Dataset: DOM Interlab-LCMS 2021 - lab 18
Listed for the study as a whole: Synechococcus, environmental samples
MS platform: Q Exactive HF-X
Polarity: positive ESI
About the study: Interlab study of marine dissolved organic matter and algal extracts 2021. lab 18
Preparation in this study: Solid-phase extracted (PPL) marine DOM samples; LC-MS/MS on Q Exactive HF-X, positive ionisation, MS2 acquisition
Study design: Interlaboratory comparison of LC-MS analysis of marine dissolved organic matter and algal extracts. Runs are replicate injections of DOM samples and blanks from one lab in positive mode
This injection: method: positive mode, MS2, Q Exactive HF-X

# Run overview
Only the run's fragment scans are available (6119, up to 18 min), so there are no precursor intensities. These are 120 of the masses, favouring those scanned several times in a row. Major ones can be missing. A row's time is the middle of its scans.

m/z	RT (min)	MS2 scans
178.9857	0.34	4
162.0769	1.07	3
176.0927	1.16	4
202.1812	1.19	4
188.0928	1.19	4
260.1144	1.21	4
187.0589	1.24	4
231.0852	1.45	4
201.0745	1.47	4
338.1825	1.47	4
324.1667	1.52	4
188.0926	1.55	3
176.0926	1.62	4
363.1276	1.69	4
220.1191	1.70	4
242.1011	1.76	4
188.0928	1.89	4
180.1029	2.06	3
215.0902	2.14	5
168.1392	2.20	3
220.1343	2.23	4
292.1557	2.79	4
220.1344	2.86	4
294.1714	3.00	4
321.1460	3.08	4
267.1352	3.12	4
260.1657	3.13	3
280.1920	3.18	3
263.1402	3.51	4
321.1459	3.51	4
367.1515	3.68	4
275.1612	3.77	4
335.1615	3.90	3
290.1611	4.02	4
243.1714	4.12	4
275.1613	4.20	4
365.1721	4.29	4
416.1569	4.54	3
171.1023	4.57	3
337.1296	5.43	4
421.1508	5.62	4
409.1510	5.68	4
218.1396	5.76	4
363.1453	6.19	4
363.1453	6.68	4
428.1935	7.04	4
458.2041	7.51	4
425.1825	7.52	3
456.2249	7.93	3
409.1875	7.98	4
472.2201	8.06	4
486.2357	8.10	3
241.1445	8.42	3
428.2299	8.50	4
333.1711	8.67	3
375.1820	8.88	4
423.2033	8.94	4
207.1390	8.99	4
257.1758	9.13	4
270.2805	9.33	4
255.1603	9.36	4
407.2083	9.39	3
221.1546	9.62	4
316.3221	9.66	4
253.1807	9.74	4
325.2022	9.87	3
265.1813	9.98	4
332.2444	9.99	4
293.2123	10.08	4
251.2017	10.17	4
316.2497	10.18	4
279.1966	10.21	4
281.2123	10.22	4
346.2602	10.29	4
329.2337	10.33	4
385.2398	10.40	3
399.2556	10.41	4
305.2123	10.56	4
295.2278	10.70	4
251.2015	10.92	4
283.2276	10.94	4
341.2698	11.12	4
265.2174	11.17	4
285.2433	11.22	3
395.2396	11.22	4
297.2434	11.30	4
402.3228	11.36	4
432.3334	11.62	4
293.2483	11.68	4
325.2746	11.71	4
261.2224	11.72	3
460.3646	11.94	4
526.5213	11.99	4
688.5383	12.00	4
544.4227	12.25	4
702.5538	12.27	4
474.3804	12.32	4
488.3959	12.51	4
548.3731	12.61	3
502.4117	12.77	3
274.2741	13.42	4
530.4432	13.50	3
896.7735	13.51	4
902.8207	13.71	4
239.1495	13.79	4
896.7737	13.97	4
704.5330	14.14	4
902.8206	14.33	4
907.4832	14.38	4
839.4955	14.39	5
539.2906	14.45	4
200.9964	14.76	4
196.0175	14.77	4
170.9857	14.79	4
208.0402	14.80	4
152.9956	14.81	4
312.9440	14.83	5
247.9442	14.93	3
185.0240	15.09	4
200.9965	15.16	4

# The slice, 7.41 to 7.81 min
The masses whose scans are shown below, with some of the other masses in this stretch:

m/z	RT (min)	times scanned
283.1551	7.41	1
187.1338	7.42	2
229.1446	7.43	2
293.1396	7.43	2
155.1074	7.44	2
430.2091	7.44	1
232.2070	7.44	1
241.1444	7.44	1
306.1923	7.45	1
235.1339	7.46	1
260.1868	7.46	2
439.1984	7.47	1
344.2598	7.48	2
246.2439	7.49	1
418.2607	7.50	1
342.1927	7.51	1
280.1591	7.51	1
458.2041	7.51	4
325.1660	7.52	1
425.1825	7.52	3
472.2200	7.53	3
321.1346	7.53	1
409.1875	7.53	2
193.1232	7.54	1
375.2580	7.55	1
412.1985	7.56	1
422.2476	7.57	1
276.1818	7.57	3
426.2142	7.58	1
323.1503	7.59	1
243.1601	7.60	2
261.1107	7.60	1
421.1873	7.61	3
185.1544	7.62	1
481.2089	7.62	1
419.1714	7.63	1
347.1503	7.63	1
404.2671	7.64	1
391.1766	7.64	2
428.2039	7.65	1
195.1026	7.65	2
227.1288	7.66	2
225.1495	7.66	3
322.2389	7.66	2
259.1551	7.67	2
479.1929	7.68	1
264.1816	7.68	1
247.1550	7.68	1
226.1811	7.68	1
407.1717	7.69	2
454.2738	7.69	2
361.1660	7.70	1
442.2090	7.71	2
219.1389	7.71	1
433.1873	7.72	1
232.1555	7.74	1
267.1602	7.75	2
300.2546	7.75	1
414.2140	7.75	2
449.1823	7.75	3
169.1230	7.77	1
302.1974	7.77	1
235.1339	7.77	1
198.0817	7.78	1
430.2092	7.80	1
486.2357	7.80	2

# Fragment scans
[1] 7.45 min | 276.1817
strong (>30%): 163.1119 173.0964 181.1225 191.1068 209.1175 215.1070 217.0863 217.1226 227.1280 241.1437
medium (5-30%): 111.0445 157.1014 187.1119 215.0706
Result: Ion C13H26NO5+, likely [M+NH4]+ of C13H22O5; structure open. Confidence 1.00.
Peak formulas, by exact mass:
  111.0445 C6H7O2+
  157.1014 C12H13+
  163.1119 C11H15O+
  173.0964 C12H13O+
  181.1225 C11H17O2+
  187.1119 C13H15O+
  191.1068 C12H15O2+
  209.1175 C12H17O3+
  227.1280 C12H19O4+
  241.1437 C13H21O4+ (loss of H2O + NH3)

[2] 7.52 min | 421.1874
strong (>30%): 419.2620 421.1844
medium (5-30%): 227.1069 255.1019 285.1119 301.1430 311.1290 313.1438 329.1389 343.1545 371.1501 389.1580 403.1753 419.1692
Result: Best ion formula, uncertain: C22H29O8+. Confidence 0.81.
Peak formulas, by exact mass:
  227.1069 C15H15O2+
  255.1019 C16H15O3+
  285.1119 C17H17O4+
  301.1430 C18H21O4+
  311.1290 C19H19O4+
  313.1438 C19H21O4+
  329.1389 C19H21O5+ (loss of C3H8O3)
  343.1545 C20H23O5+ (loss of C2H6O3)
  371.1501 C21H23O6+
  403.1753 C22H27O7+ (loss of H2O)
  421.1844 C22H29O8+ (precursor)

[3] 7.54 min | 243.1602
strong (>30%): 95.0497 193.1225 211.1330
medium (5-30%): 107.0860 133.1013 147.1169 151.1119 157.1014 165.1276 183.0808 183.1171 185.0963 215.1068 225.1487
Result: Ion C13H23O4+, likely [M+H]+ of C13H22O4; structure open. Confidence 0.89.
Peak formulas, by exact mass:
  95.0497 C6H7O+
  107.0860 C8H11+
  133.1013 C10H13+
  147.1169 C11H15+
  151.1119 C10H15O+ (loss of C3H8O3)
  157.1014 C12H13+
  165.1276 C11H17O+ (loss of C2H6O3)
  193.1225 C12H17O2+
  211.1330 C12H19O3+ (loss of CH4O)
  225.1487 C13H21O3+ (loss of H2O)

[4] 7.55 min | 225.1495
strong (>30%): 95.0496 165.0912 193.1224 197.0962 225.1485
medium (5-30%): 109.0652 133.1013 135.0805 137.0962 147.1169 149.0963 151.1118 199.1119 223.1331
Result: Ion C13H21O3+, likely [M+H]+ of C13H20O3; structure open. Confidence 0.75.
Peak formulas, by exact mass:
  95.0496 C6H7O+
  109.0652 C7H9O+
  133.1013 C10H13+ (loss of C3H8O3)
  135.0805 C9H11O+ (loss of C4H10O2)
  137.0962 C9H13O+ (loss of C4H8O2)
  147.1169 C11H15+ (loss of C2H6O3)
  149.0963 C10H13O+ (loss of C3H8O2)
  151.1118 C10H15O+ (loss of C3H6O2)
  165.0912 C10H13O2+ (loss of C3H8O)
  193.1224 C12H17O2+ (loss of CH4O)
  225.1485 C13H21O3+ (precursor)

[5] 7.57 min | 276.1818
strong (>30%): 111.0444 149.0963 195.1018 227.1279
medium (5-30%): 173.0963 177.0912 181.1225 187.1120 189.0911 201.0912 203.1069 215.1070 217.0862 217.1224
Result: [M+NH4]+ of C13H22O5; a weak lead is dimethyl 6-oxoundecanedioate, COC(=O)CCCCC(=O)CCCCC(=O)OC or something close to it. Confidence 0.50.
Peak formulas, by exact mass:
  111.0444 C6H7O2+
  149.0963 C10H13O+
  173.0963 C12H13O+
  177.0912 C11H13O2+
  181.1225 C11H17O2+
  187.1120 C13H15O+
  195.1018 C11H15O3+
  227.1279 C12H19O4+
Possible structures for C13H22O5 [M+NH4]+ (probability):
  0.20 dimethyl 6-oxoundecanedioate, COC(=O)CCCCC(=O)CCCCC(=O)OC
  0.80 none of these

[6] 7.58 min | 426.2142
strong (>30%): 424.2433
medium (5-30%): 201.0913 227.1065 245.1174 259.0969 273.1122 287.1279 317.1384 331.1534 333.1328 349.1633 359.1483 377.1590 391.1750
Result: Best ion formula, uncertain: C21H32NO8+. Confidence 0.76.
Peak formulas, by exact mass:
  201.0913 C13H13O2+
  227.1065 C15H15O2+
  245.1174 C15H17O3+
  317.1384 C18H21O5+
  331.1534 C19H23O5+
  333.1328 C18H21O6+
  359.1483 C20H23O6+
  377.1590 C20H25O7+
  391.1750 C21H27O7+ (loss of H2O + NH3)

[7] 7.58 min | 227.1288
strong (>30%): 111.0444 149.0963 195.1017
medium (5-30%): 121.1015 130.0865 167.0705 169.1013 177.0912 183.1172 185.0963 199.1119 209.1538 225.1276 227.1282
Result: Ion C12H19O4+, likely [M+H]+ of C12H18O4; structure open. Confidence 0.85.
Peak formulas, by exact mass:
  111.0444 C6H7O2+
  121.1015 C9H13+
  149.0963 C10H13O+ (loss of C2H6O3)
  167.0705 C9H11O3+ (loss of C3H8O)
  177.0912 C11H13O2+
  195.1017 C11H15O3+ (loss of CH4O)
  227.1282 C12H19O4+ (precursor)

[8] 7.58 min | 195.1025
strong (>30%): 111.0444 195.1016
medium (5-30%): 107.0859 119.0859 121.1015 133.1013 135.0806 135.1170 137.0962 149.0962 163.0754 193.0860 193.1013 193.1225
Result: Ion formula C11H15O3+; adduct and structure open. Confidence 1.00.
Peak formulas, by exact mass:
  107.0859 C8H11+ (loss of C3H4O3)
  111.0444 C6H7O2+ (loss of C5H8O)
  119.0859 C9H11+ (loss of C2H4O3)
  121.1015 C9H13+ (loss of C2H2O3)
  133.1013 C10H13+ (loss of CH2O3)
  135.0806 C9H11O+ (loss of C2H4O2)
  137.0962 C9H13O+ (loss of C2H2O2)
  149.0962 C10H13O+ (loss of CH2O2)
  163.0754 C10H11O2+ (loss of CH4O)
  195.1016 C11H15O3+ (precursor)

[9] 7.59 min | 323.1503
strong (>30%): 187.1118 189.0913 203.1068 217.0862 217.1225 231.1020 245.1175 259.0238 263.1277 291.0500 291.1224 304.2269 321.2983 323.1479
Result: Ion C17H23O6+, likely [M+H]+ of C17H22O6; structure open. Confidence 0.78.
Peak formulas, by exact mass:
  187.1118 C13H15O+
  189.0913 C12H13O2+
  203.1068 C13H15O2+
  217.0862 C13H13O3+
  217.1225 C14H17O2+
  231.1020 C14H15O3+ (loss of C3H8O3)
  245.1175 C15H17O3+ (loss of C2H6O3)
  263.1277 C15H19O4+ (loss of C2H4O2)
  291.1224 C16H19O5+ (loss of CH4O)
  323.1479 C17H23O6+ (precursor)

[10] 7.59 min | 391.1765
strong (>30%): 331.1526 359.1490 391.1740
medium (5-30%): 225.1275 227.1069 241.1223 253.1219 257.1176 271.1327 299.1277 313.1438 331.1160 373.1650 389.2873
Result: Ion C21H27O7+, likely [M+H]+ of C21H26O7; structure open. Confidence 0.97.
Peak formulas, by exact mass:
  225.1275 C16H17O+
  227.1069 C15H15O2+
  241.1223 C16H17O2+
  253.1219 C17H17O2+
  257.1176 C16H17O3+
  271.1327 C17H19O3+
  299.1277 C18H19O4+ (loss of C3H8O3)
  313.1438 C19H21O4+ (loss of C2H6O3)
  359.1490 C20H23O6+ (loss of CH4O)
  373.1650 C21H25O6+ (loss of H2O)
  391.1740 C21H27O7+ (precursor)

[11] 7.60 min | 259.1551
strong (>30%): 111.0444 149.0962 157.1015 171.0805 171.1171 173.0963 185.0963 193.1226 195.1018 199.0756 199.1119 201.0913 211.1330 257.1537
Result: Ion C13H23O5+, likely [M+H]+ of C13H22O5; structure open. A better scan would help confirm this. Confidence 0.81.
Peak formulas, by exact mass:
  111.0444 C6H7O2+
  149.0962 C10H13O+
  157.1015 C12H13+
  171.0805 C12H11O+
  173.0963 C12H13O+
  193.1226 C12H17O2+
  195.1018 C11H15O3+
  211.1330 C12H19O3+ (loss of CH4O2)

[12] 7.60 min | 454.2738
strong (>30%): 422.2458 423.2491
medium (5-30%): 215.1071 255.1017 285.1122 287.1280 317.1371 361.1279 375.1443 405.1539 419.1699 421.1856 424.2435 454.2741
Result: Neutral losses: CH4O to 422.2458. No formula scored well. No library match.

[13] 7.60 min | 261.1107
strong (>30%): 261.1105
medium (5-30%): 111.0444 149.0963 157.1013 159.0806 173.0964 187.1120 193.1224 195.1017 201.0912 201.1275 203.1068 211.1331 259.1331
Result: Ion C13H18NaO4+, likely [M+Na]+ of C13H18O4; structure open. Confidence 0.84.
Peak formulas, by exact mass:
  111.0444 C6H7O2+
  149.0963 C10H13O+
  157.1013 C12H13+
  159.0806 C11H11O+
  173.0964 C12H13O+
  187.1120 C13H15O+
  193.1224 C12H17O2+ (loss of CHNaO2)
  195.1017 C11H15O3+ (loss of C2H3NaO)
  201.0912 C13H13O2+
  203.1068 C13H15O2+
  261.1105 C13H18NaO4+ (precursor)

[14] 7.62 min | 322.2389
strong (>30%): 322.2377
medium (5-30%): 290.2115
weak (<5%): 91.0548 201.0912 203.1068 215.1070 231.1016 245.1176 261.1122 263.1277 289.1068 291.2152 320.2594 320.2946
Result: Ion C19H32NO3+, likely [M+H]+ of C19H31NO3; structure open. Confidence 0.76.
Peak formulas, by exact mass:
  91.0548 C7H7+
  290.2115 C18H28NO2+ (loss of CH4O)
  322.2377 C19H32NO3+ (precursor)

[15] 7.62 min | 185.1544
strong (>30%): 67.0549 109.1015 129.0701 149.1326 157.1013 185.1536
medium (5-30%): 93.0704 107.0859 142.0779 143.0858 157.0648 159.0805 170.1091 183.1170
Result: Ion C11H21O2+, likely [M+H]+ of C11H20O2; structure open. Confidence 0.88.
Peak formulas, by exact mass:
  67.0549 C5H7+
  93.0704 C7H9+
  107.0859 C8H11+
  109.1015 C8H13+ (loss of C3H8O2)
  149.1326 C11H17+ (loss of 2 H2O)
  185.1536 C11H21O2+ (precursor)

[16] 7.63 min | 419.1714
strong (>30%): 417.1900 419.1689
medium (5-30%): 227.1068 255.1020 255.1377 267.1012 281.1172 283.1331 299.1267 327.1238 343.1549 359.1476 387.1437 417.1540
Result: Best ion formula, uncertain: C22H27O8+. Confidence 0.85.
Peak formulas, by exact mass:
  227.1068 C15H15O2+
  255.1020 C16H15O3+
  255.1377 C17H19O2+
  267.1012 C17H15O3+
  281.1172 C18H17O3+
  283.1331 C18H19O3+
  327.1238 C19H19O5+ (loss of C3H8O3)
  343.1549 C20H23O5+ (loss of C2H4O3)
  387.1437 C21H23O7+ (loss of CH4O)
  419.1689 C22H27O8+ (precursor)

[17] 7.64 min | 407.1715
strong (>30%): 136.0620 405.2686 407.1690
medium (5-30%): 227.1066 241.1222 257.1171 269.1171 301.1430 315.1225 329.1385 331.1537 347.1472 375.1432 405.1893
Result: Ion C21H27O8+, likely [M+H]+ of C21H26O8; structure open. Confidence 0.83.
Peak formulas, by exact mass:
  227.1066 C15H15O2+
  241.1222 C16H17O2+
  257.1171 C16H17O3+
  269.1171 C17H17O3+
  301.1430 C18H21O4+
  315.1225 C18H19O5+ (loss of C3H8O3)
  329.1385 C19H21O5+ (loss of C2H6O3)
  331.1537 C19H23O5+ (loss of C2H4O3)
  375.1432 C20H23O7+ (loss of CH4O)
  407.1690 C21H27O8+ (precursor)

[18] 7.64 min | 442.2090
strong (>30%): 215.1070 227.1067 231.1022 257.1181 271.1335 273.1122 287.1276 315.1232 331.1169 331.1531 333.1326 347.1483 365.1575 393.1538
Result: Best ion formula, uncertain: C21H32NO9+. Confidence 0.79.
Peak formulas, by exact mass:
  215.1070 C14H15O2+
  227.1067 C15H15O2+
  231.1022 C14H15O3+
  315.1232 C18H19O5+
  331.1169 C18H19O6+
  331.1531 C19H23O5+
  333.1326 C18H21O6+
  347.1483 C19H23O6+
  393.1538 C20H25O8+

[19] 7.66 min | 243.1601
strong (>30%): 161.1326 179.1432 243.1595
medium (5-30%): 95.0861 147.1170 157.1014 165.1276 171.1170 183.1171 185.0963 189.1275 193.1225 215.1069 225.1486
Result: Ion C13H23O4+, likely [M+H]+ of C13H22O4; structure open. Confidence 0.86.
Peak formulas, by exact mass:
  95.0861 C7H11+
  147.1170 C11H15+
  157.1014 C12H13+
  161.1326 C12H17+
  165.1276 C11H17O+ (loss of C2H6O3)
  171.1170 C13H15+
  179.1432 C12H19O+ (loss of CH2O2 + H2O)
  189.1275 C13H17O+ (loss of 3 H2O)
  193.1225 C12H17O2+
  225.1486 C13H21O3+ (loss of H2O)
  243.1595 C13H23O4+ (precursor)

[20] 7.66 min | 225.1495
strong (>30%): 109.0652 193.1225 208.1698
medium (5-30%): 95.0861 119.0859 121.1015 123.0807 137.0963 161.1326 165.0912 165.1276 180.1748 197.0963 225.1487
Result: Ion C13H21O3+, likely [M+H]+ of C13H20O3; structure open. Confidence 0.96.
Peak formulas, by exact mass:
  95.0861 C7H11+
  109.0652 C7H9O+
  119.0859 C9H11+
  121.1015 C9H13+
  123.0807 C8H11O+
  137.0963 C9H13O+ (loss of C4H8O2)
  161.1326 C12H17+ (loss of CH2O2 + H2O)
  165.0912 C10H13O2+ (loss of C3H8O)
  165.1276 C11H17O+ (loss of C2H4O2)
  193.1225 C12H17O2+ (loss of CH4O)
  225.1487 C13H21O3+ (precursor)

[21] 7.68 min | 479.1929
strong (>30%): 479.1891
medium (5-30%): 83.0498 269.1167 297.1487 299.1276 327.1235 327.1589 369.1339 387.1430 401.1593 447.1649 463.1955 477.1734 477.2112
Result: Best ion formula, uncertain: C24H31O10+. Confidence 0.59.
Peak formulas, by exact mass:
  83.0498 C5H7O+
  269.1167 C17H17O3+
  297.1487 C19H21O3+
  299.1276 C18H19O4+
  327.1235 C19H19O5+
  327.1589 C20H23O4+
  369.1339 C21H21O6+
  387.1430 C21H23O7+ (loss of C3H8O3)
  401.1593 C22H25O7+ (loss of C2H6O3)
  447.1649 C23H27O9+ (loss of CH4O)
  479.1891 C24H31O10+ (precursor)

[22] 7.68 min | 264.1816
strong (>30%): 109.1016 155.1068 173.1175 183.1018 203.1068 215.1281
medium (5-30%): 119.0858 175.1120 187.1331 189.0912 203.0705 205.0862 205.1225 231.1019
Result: Best ion formula, uncertain: C12H26NO5+. Confidence 0.79.
Peak formulas, by exact mass:
  109.1016 C8H13+
  119.0858 C9H11+
  155.1068 C9H15O2+
  173.1175 C9H17O3+ (loss of C3H9NO2)
  175.1120 C12H15O+
  183.1018 C10H15O3+
  187.1331 C10H19O3+ (loss of C2H7NO2)
  215.1281 C11H19O4+

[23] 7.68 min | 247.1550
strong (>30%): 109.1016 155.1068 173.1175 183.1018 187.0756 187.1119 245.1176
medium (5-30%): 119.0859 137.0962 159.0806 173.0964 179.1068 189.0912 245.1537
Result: Ion formula C12H23O5+; adduct and structure open. This ion alone may not settle the call. Confidence 0.91.
Peak formulas, by exact mass:
  109.1016 C8H13+
  119.0859 C9H11+
  137.0962 C9H13O+
  155.1068 C9H15O2+ (loss of C3H8O3)
  159.0806 C11H11O+
  173.1175 C9H17O3+ (loss of C3H6O2)
  179.1068 C11H15O2+
  183.1018 C10H15O3+

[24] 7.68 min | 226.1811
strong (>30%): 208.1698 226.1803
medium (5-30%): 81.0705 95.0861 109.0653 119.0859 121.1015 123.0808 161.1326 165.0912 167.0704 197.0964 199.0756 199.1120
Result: Ion formula C13H24NO2+; adduct and structure open. Confidence 0.98.
Peak formulas, by exact mass:
  81.0705 C6H9+
  95.0861 C7H11+
  109.0653 C7H9O+
  119.0859 C9H11+
  121.1015 C9H13+
  123.0808 C8H11O+
  161.1326 C12H17+
  208.1698 C13H22NO+ (loss of H2O)
  226.1803 C13H24NO2+ (precursor)

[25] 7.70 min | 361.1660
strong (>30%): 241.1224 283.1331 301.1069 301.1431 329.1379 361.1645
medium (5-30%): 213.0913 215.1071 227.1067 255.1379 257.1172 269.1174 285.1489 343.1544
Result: Ion formula C20H25O6+; adduct and structure open. Confidence 1.00.
Peak formulas, by exact mass:
  213.0913 C14H13O2+
  215.1071 C14H15O2+
  227.1067 C15H15O2+
  241.1224 C16H17O2+
  255.1379 C17H19O2+
  257.1172 C16H17O3+
  269.1174 C17H17O3+ (loss of C3H8O3)
  283.1331 C18H19O3+ (loss of C2H6O3)
  285.1489 C18H21O3+ (loss of C2H4O3)
  301.1069 C17H17O5+ (loss of C3H8O)
  301.1431 C18H21O4+ (loss of C2H4O2)
  329.1379 C19H21O5+ (loss of CH4O)
  343.1544 C20H23O5+ (loss of H2O)
  361.1645 C20H25O6+ (precursor)

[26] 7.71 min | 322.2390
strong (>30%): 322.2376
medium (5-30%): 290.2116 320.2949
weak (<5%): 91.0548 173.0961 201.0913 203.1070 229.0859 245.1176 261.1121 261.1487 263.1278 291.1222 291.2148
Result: Best ion formula, uncertain: C19H32NO3+.

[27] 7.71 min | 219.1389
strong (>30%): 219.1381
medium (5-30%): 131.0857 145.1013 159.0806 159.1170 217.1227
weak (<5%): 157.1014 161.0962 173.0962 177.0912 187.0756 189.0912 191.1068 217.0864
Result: Ion formula C14H19O2+; adduct and structure open. Confidence 1.00.
Peak formulas, by exact mass:
  131.0857 C10H11+ (loss of C4H8O2)
  145.1013 C11H13+ (loss of C3H6O2)
  157.1014 C12H13+ (loss of C2H6O2)
  159.0806 C11H11O+ (loss of C3H8O)
  159.1170 C12H15+ (loss of C2H4O2)
  161.0962 C11H13O+ (loss of C3H6O)
  173.0962 C12H13O+ (loss of C2H6O)
  177.0912 C11H13O2+ (loss of C3H6)
  189.0912 C12H13O2+ (loss of C2H6)
  191.1068 C12H15O2+ (loss of C2H4)
  219.1381 C14H19O2+ (precursor)

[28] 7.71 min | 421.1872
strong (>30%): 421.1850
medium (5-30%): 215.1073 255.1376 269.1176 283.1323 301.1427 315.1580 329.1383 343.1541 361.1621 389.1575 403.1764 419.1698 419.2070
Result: Ion C22H29O8+, likely [M+H]+ of C22H28O8; structure open. Confidence 0.92.
Peak formulas, by exact mass:
  215.1073 C14H15O2+
  255.1376 C17H19O2+
  269.1176 C17H17O3+
  283.1323 C18H19O3+
  301.1427 C18H21O4+
  329.1383 C19H21O5+ (loss of C3H8O3)
  343.1541 C20H23O5+ (loss of C2H6O3)
  403.1764 C22H27O7+ (loss of H2O)
  421.1850 C22H29O8+ (precursor)

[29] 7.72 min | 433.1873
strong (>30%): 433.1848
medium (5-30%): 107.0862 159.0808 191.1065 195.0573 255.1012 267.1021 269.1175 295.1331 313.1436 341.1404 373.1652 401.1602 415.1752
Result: Ion C23H29O8+, likely [M+H]+ of C23H28O8; structure open. Confidence 0.87.
Peak formulas, by exact mass:
  107.0862 C8H11+
  159.0808 C11H11O+
  191.1065 C12H15O2+
  255.1012 C16H15O3+
  267.1021 C17H15O3+
  269.1175 C17H17O3+
  295.1331 C19H19O3+
  313.1436 C19H21O4+
  341.1404 C20H21O5+ (loss of C3H8O3)
  373.1652 C21H25O6+ (loss of C2H4O2)
  401.1602 C22H25O7+ (loss of CH4O)
  415.1752 C23H27O7+ (loss of H2O)
  433.1848 C23H29O8+ (precursor)
Possible structures for C23H28O8 [M+H]+ (probability):
  0.22 Salvinorin A, COC(=O)C1CC(OC(C)=O)C(=O)C2C1(C)CCC1C(=O)OC(c3ccoc3)CC12C
  0.03 C=C(C)C1CC=C2C(=O)OC(CC(C)(O)C=C3C=C(C=O)C(OC)(C1)O3)C2OC(C)=O (in silico)
  0.75 none of these

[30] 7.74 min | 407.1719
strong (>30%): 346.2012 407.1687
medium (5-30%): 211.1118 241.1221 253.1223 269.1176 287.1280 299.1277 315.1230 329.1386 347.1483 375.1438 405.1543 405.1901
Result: Ion C21H27O8+, likely [M+H]+ of C21H26O8; structure open. Confidence 0.82.
Peak formulas, by exact mass:
  211.1118 C15H15O+
  241.1221 C16H17O2+
  253.1223 C17H17O2+
  269.1176 C17H17O3+
  287.1280 C17H19O4+
  299.1277 C18H19O4+
  315.1230 C18H19O5+ (loss of C3H8O3)
  329.1386 C19H21O5+ (loss of C2H6O3)
  347.1483 C19H23O6+ (loss of C2H4O2)
  375.1438 C20H23O7+ (loss of CH4O)
  407.1687 C21H27O8+ (precursor)

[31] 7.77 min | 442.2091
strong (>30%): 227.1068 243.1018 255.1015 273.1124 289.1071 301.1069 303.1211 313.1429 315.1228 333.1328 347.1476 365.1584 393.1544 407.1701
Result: Best ion formula, uncertain: C21H32NO9+. A better scan would help confirm this. Confidence 0.76.
Peak formulas, by exact mass:
  227.1068 C15H15O2+
  243.1018 C15H15O3+
  313.1429 C19H21O4+
  315.1228 C18H19O5+
  333.1328 C18H21O6+
  365.1584 C19H25O7+ (loss of C2H7NO2)
  393.1544 C20H25O8+
  407.1701 C21H27O8+ (loss of H2O + NH3)

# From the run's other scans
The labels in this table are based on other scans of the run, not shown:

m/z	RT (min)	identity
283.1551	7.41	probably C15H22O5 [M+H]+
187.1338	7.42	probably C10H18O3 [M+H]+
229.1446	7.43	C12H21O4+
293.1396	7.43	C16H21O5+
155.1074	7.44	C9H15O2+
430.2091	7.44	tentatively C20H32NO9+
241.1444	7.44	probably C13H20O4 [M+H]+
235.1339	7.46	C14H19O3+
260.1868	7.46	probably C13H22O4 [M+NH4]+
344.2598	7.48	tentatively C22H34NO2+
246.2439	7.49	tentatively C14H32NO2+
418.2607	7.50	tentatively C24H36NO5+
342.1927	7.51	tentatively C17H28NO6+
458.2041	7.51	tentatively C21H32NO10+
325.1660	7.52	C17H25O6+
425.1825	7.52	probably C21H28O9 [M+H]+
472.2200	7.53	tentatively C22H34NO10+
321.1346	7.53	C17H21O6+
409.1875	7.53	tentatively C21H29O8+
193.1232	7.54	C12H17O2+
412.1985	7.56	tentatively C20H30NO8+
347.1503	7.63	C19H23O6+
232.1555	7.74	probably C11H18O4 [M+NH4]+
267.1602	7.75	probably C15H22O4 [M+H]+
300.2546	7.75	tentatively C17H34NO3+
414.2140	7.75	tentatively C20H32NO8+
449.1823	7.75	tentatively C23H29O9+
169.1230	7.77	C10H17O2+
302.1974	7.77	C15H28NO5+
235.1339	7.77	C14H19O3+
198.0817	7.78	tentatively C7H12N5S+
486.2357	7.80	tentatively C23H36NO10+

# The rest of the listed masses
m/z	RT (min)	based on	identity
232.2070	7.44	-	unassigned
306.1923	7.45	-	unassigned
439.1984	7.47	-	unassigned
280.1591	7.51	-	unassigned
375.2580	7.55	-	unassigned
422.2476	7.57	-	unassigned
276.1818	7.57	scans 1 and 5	tentatively dimethyl 6-oxoundecanedioate or an isomer, C13H22O5 [M+NH4]+
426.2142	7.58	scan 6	tentatively C21H32NO8+
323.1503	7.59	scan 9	probably C17H22O6 [M+H]+
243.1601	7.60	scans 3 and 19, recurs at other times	probably C13H22O4 [M+H]+ (perhaps background, or a peak's tail)
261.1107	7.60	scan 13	probably C13H18O4 [M+Na]+
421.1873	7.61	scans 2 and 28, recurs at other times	probably C22H28O8 [M+H]+ (perhaps background, or a peak's tail)
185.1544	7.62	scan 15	probably C11H20O2 [M+H]+
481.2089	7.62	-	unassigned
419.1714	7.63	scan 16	tentatively C22H27O8+
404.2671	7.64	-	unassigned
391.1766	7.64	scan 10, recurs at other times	probably C21H26O7 [M+H]+ (perhaps background, or a peak's tail)
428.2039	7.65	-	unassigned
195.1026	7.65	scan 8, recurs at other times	C11H15O3+ (perhaps background, or a peak's tail)
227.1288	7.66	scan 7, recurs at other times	probably C12H18O4 [M+H]+ (perhaps background, or a peak's tail)
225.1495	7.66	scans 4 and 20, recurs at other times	probably C13H20O3 [M+H]+ (perhaps background, or a peak's tail)
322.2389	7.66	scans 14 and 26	probably C19H31NO3 [M+H]+
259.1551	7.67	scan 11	probably C13H22O5 [M+H]+
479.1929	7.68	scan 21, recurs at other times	tentatively C24H31O10+ (perhaps background, or a peak's tail)
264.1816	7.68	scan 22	tentatively C12H26NO5+
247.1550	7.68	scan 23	probably C12H23O5+
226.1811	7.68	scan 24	C13H24NO2+
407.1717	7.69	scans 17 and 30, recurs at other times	probably C21H26O8 [M+H]+ (perhaps background, or a peak's tail)
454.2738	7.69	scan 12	unassigned
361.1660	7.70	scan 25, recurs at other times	C20H25O6+ (perhaps background, or a peak's tail)
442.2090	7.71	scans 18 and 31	tentatively C21H32NO9+
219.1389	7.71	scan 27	C14H19O2+
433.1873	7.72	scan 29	probably C23H28O8 [M+H]+
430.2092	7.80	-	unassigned